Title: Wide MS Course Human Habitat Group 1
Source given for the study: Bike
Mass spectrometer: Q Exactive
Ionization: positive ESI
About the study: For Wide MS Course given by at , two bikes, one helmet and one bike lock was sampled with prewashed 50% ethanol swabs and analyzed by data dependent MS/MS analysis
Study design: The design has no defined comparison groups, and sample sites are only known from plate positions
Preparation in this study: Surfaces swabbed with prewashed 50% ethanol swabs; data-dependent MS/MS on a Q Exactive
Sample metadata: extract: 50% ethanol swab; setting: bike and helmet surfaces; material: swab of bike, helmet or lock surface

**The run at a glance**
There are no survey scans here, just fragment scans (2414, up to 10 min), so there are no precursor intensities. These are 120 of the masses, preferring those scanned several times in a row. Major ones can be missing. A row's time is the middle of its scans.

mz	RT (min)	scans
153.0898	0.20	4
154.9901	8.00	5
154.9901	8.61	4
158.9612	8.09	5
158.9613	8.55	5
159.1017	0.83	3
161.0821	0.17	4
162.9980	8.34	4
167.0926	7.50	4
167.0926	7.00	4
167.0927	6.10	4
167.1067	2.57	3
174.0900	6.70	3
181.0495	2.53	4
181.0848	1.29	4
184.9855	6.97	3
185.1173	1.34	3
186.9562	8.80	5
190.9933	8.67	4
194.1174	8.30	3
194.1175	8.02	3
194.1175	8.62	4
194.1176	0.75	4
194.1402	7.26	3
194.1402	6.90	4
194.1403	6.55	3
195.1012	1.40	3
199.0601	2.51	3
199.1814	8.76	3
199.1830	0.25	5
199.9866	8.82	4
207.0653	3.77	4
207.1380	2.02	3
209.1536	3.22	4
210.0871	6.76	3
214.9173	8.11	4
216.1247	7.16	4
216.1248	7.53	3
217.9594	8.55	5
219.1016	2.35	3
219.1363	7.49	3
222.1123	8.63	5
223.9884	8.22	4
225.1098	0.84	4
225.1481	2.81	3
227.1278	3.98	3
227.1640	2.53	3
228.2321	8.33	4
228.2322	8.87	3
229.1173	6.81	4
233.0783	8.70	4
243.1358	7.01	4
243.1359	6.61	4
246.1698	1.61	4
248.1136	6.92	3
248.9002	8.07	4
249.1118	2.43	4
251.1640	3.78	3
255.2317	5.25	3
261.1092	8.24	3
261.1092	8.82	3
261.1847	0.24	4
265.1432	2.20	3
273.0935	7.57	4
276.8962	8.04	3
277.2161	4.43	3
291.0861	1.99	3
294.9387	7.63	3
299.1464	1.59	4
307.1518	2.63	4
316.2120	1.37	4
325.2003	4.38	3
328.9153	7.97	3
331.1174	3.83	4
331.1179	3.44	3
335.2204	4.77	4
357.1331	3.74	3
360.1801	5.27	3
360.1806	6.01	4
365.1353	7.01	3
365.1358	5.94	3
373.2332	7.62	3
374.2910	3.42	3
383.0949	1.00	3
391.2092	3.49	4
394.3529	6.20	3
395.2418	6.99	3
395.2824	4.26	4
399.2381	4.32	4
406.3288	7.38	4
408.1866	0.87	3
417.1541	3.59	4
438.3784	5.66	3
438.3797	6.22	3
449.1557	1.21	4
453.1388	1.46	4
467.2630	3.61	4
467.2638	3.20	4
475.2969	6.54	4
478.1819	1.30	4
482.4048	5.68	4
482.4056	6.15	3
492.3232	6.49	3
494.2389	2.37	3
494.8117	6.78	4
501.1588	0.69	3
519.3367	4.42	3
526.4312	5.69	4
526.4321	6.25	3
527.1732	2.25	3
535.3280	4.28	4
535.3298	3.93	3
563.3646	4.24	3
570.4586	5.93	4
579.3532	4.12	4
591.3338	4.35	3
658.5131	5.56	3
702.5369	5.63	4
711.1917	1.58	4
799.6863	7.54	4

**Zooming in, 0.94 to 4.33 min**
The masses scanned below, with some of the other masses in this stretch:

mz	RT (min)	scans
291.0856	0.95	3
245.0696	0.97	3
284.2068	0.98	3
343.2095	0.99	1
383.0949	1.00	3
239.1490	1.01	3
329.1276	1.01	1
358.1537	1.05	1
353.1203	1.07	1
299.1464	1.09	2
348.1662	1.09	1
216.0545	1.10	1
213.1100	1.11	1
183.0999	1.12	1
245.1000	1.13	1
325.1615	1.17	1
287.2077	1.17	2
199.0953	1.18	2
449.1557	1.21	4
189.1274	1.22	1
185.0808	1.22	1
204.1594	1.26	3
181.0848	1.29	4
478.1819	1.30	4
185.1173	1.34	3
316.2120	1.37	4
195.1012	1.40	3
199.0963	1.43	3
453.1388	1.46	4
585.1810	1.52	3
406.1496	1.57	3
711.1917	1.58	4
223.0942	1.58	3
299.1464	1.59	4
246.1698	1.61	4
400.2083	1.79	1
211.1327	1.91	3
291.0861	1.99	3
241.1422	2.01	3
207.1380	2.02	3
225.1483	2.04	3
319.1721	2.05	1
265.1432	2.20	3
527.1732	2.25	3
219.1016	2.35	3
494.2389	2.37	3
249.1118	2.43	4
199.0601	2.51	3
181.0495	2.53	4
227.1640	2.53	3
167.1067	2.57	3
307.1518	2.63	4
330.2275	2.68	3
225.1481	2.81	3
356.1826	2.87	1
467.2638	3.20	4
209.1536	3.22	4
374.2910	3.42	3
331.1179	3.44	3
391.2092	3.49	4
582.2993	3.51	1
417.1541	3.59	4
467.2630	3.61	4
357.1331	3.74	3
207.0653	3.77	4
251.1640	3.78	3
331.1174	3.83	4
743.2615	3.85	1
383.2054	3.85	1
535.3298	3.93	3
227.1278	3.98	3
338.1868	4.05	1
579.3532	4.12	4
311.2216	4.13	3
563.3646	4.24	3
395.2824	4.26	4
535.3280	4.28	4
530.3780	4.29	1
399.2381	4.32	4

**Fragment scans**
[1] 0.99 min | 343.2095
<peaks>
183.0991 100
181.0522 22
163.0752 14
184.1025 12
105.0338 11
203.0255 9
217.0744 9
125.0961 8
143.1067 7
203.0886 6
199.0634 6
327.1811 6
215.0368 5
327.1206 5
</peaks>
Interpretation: Ion formula probably C16H32NaO6+. (p = 0.85).
Assigned peaks: 105.0338 C7H5O+; 143.1067 C8H15O2+; 163.0752 C10H11O2+; 183.0991 C8H16NaO3+ (loss of C8H16O3); 203.0886 C7H16NaO5+ (loss of C9H16O)

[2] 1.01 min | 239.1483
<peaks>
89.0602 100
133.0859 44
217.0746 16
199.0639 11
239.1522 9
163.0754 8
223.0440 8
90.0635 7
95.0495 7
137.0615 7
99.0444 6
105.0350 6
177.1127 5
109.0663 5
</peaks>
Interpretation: Ion formula probably C10H23O6+. May be an in-source fragment. (p = 0.63).
Assigned peaks: 89.0602 C4H9O2+ (loss of C6H14O4); 95.0495 C6H7O+; 99.0444 C5H7O2+; 177.1127 C8H17O4+ (loss of C2H6O2)

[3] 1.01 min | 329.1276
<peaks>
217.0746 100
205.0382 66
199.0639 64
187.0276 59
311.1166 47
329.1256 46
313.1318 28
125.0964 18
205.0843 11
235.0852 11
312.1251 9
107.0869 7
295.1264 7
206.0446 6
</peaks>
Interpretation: Mass differences fit H2O to 311.1166.

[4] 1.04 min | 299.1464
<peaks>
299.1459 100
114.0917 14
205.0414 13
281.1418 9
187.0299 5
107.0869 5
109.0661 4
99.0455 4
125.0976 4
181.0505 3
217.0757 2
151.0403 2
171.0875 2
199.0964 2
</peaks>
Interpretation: Fragments with one fitting formula: 171.0875 C6H11N4O2+, 114.0917 C6H12NO+.

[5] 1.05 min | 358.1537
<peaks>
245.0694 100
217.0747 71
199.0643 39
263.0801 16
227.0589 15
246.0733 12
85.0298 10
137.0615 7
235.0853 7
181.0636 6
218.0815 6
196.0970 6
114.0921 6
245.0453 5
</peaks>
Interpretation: Fragments with one fitting formula: 114.0921 C6H12NO+.

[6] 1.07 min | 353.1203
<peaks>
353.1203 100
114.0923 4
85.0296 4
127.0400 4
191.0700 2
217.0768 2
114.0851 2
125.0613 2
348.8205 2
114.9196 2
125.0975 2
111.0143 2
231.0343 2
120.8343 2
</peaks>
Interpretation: The ion is C15H22NaO8+. Another ion of the same compound would help confirm this.

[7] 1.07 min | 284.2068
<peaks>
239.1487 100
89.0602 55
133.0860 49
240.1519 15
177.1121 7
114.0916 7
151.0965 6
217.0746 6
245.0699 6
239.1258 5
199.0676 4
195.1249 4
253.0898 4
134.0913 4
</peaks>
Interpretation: Tentatively 3,6,9,12,15-Pentaoxaheptadecan-1-ol, CCOCCOCCOCCOCCOCCO (C12H26O6, [M+NH4]+). (p = 0.53). Likely class: Organooxygen compounds.
Assigned peaks: 89.0602 C4H9O2+; 151.0965 C6H15O4+ (loss of C6H15NO2); 239.1487 C10H23O6+ (loss of C2H7N)
Candidates for C12H26O6 [M+NH4]+, with the chance of each: 3,6,9,12,15-Pentaoxaheptadecan-1-ol, CCOCCOCCOCCOCCOCCO 0.53; something else 0.47

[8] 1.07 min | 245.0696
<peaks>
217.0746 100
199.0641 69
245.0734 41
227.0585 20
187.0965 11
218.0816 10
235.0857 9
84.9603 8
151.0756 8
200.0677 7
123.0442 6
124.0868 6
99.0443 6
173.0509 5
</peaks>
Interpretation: Likely metal adduct ion. This scan alone may not settle the call. (p = 0.83)

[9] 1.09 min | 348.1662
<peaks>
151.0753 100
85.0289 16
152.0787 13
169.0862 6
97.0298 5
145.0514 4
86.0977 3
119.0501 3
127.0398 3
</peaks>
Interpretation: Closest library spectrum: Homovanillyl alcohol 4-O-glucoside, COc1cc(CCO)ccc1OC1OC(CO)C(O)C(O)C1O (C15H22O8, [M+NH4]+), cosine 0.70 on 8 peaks; too weak to name it. Fragments with one fitting formula: 85.0289 C4H5O2+.

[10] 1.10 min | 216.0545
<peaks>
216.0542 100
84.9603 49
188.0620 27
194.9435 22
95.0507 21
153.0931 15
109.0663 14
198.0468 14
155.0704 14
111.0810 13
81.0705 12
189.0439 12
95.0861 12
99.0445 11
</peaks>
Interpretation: Mass differences fit HCN to 189.0439. Fragments with one fitting formula: 155.0704 C8H11O3+, 111.0810 C7H11O+, 99.0445 C5H7O2+, 81.0705 C6H9+.

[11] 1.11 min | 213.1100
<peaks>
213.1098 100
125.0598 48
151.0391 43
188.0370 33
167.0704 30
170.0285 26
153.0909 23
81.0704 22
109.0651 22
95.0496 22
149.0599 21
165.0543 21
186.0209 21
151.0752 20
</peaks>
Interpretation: Ion formula probably C9H18NaO4+.

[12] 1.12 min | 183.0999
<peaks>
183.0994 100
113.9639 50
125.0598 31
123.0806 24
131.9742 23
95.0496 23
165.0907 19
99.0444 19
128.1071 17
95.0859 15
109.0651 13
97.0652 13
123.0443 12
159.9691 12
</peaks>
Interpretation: Mass differences fit H2O to 165.0907. Fragments with one fitting formula: 125.0598 C7H9O2+, 123.0443 C7H7O2+, 109.0651 C7H9O+.

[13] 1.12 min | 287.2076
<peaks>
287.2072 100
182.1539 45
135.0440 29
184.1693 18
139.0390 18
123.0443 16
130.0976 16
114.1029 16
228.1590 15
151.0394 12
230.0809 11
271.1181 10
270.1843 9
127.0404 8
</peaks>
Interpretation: Ion formula probably C13H27N4O3+. (p = 0.57).
Assigned peaks: 114.1029 C5H12N3+ (loss of C8H15NO3); 123.0443 C7H7O2+; 130.0976 C5H12N3O+ (loss of C8H15NO2); 135.0440 C8H7O2+; 139.0390 C7H7O3+; 151.0394 C8H7O3+; 182.1539 C11H20NO+ (loss of C2H7N3O2); 184.1693 C11H22NO+ (loss of C2H5N3O2); 228.1590 C12H22NO3+ (loss of CH5N3); 287.2072 C13H27N4O3+ precursor

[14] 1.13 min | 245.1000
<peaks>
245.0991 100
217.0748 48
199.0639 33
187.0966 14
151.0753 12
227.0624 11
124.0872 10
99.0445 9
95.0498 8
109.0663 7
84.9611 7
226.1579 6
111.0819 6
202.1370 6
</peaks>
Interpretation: Fragments with one fitting formula: 95.0498 C6H7O+.

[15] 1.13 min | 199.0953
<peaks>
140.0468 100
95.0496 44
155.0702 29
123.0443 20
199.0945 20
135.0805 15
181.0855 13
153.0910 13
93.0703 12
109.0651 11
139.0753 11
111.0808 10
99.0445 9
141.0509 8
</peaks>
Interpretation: C10H15O4+; most likely C10H14O4 as [M+H]+. No structure assigned. This scan alone may not settle the call. (p = 0.77).
Assigned peaks: 93.0703 C7H9+ (loss of C3H6O4); 95.0496 C6H7O+ (loss of C4H8O3); 99.0445 C5H7O2+ (loss of C5H8O2); 109.0651 C7H9O+ (loss of C3H6O3); 111.0808 C7H11O+ (loss of C3H4O3); 123.0443 C7H7O2+ (loss of C3H8O2); 139.0753 C8H11O2+ (loss of C2H4O2); 140.0468 C7H8O3+•; 155.0702 C8H11O3+ (loss of C2H4O); 181.0855 C10H13O3+ (loss of H2O); 199.0945 C10H15O4+ precursor

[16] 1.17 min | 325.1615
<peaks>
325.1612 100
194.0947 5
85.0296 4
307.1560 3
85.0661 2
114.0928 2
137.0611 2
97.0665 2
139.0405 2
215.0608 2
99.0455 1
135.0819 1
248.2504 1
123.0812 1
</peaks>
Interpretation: Ion formula probably C15H26NaO6+. This scan alone may not settle the call.

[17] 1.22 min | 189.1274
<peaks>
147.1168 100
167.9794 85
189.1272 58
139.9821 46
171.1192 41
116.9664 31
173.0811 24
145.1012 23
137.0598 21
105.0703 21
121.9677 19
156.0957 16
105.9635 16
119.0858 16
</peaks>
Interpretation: The ion is C13H17O+. Much of the strong signal is not assigned to this ion.

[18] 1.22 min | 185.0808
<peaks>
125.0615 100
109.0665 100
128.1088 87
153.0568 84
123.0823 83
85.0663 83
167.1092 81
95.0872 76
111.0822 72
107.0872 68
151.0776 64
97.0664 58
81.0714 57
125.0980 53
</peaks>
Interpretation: Ion formula probably C9H13O4+. Much of the strong signal is not assigned to this ion.

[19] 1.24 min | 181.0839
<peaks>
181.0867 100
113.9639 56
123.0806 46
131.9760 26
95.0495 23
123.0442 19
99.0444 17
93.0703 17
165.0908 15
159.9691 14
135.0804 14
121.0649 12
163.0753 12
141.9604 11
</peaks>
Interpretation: Fragments with one fitting formula: 123.0442 C7H7O2+, 99.0444 C5H7O2+.

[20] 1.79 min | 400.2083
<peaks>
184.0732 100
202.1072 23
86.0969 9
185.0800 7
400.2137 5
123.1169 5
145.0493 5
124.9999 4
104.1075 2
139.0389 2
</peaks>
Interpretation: Tentatively the lipid LPC 8:0;O (C16H34NO8P, [M+H]+). (p = 0.85).
Assigned peaks: 86.0969 C5H12N+; 123.1169 C9H15+; 145.0493 C6H9O4+; 184.0732 C5H15NO4P+; 185.0800 C9H13O4+; 202.1072 C9H16NO4+; 400.2137 C16H35NO8P+ precursor

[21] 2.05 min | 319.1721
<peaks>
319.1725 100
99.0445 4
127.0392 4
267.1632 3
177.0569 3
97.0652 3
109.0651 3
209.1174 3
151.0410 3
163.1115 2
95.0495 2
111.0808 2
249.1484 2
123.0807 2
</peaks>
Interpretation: The ion is C13H28NaO7+. Another ion of the same compound would help confirm this.

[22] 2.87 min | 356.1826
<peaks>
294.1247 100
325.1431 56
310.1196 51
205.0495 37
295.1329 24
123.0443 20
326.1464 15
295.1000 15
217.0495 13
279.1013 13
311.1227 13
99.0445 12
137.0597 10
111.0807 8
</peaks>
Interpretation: Fragments with one fitting formula: 123.0443 C7H7O2+, 111.0807 C7H11O+, 99.0445 C5H7O2+.

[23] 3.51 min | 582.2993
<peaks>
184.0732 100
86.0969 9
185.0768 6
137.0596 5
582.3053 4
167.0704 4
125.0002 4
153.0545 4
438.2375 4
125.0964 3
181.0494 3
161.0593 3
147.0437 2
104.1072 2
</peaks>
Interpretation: Formula candidates: C26H45N3NaO10+, score 0.19. Fragments with one fitting formula: 86.0969 C5H12N+.

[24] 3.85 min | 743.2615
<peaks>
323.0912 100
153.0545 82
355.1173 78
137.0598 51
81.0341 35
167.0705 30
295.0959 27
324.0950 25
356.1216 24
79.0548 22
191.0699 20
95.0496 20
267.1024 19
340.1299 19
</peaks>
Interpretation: Fragments with one fitting formula: 95.0496 C6H7O+, 81.0341 C5H5O+, 79.0548 C6H7+.

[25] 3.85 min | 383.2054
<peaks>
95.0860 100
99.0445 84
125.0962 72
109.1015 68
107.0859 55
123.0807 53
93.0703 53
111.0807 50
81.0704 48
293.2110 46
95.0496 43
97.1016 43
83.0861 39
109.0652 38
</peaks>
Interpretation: Formula candidates: C20H31O7+, score 0.67. Under C20H31O7+: assigned ions: 293.2110 C18H29O3+, 111.0807 C7H11O+, 109.1015 C8H13+, 109.0652 C7H9O+, 107.0859 C8H11+, 99.0445 C5H7O2+, 97.1016 C7H13+, 95.0860 C7H11+, 95.0496 C6H7O+, 93.0703 C7H9+, 83.0861 C6H11+, 81.0704 C6H9+.

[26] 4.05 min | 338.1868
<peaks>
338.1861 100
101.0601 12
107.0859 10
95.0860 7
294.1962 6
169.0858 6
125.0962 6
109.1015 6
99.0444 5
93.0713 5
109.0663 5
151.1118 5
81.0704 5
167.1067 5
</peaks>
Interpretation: Fragments with one fitting formula: 151.1118 C10H15O+, 109.1015 C8H13+, 107.0859 C8H11+, 101.0601 C5H9O2+, 99.0444 C5H7O2+, 95.0860 C7H11+, 81.0704 C6H9+.

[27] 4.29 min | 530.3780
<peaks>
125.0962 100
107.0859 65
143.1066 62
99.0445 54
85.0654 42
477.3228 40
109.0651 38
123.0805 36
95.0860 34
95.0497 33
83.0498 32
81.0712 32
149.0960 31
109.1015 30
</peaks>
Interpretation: Fragments with one fitting formula: 143.1066 C8H15O2+, 109.1015 C8H13+, 109.0651 C7H9O+, 107.0859 C8H11+, 99.0445 C5H7O2+, 95.0860 C7H11+, 95.0497 C6H7O+, 85.0654 C5H9O+, 83.0498 C5H7O+.

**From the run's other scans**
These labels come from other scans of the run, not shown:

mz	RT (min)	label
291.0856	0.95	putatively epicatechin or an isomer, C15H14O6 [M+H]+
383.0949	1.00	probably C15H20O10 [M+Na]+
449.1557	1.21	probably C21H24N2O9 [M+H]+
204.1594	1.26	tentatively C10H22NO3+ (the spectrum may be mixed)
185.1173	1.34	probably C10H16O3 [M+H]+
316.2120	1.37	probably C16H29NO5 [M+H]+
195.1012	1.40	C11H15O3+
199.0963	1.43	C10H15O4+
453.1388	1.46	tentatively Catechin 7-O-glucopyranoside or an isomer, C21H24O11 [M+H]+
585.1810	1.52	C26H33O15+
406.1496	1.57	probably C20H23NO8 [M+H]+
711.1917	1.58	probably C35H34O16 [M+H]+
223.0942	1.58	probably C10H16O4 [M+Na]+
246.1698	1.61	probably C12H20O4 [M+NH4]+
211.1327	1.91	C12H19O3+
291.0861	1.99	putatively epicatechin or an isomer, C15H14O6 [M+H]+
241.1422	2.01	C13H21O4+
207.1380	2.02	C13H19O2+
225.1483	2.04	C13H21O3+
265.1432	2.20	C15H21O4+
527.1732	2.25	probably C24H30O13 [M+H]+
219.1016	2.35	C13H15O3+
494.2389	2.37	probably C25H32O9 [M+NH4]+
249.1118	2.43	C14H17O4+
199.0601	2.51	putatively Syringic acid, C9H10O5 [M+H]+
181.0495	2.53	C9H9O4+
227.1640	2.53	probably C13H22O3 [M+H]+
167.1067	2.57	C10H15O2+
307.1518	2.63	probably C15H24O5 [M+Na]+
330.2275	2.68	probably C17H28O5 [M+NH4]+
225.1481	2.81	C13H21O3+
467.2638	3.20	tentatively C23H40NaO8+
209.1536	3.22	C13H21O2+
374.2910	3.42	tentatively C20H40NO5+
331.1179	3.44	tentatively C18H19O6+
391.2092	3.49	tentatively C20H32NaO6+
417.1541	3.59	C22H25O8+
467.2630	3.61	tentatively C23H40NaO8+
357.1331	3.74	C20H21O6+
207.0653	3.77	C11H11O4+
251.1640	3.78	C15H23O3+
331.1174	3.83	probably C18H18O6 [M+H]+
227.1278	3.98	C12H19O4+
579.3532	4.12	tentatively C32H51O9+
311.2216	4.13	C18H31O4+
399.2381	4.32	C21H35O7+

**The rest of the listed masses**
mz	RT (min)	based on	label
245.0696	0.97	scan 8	probably a metal adduct ion
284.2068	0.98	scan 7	tentatively 3,6,9,12,15-Pentaoxaheptadecan-1-ol, C12H26O6 [M+NH4]+, usually a lab contaminant
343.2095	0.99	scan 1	tentatively C16H32NaO6+
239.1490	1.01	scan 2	tentatively C10H23O6+
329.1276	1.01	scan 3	unlabelled
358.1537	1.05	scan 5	unlabelled
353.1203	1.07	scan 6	probably C15H22NaO8+
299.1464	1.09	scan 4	unlabelled
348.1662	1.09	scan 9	unlabelled
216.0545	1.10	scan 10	unlabelled
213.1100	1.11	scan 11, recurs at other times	tentatively C9H18NaO4+ (perhaps background, or a peak's tail)
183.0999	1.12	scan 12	unlabelled
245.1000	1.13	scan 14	unlabelled
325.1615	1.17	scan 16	tentatively C15H26NaO6+
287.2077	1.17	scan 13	tentatively C13H27N4O3+
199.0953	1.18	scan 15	probably C10H14O4 [M+H]+
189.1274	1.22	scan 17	probably C13H17O+ (the spectrum may be mixed)
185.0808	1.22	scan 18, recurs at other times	tentatively C9H13O4+ (the spectrum may be mixed) (perhaps background, or a peak's tail)
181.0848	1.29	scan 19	unlabelled
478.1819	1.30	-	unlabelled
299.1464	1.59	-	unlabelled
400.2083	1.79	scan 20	tentatively LPC 8:0;O, C16H34NO8P [M+H]+
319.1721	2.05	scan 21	probably C13H28NaO7+
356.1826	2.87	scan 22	unlabelled
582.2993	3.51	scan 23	unlabelled
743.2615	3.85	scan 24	unlabelled
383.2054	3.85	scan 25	unlabelled
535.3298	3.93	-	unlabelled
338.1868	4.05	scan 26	unlabelled
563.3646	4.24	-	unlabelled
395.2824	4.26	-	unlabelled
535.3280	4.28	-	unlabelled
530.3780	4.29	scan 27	unlabelled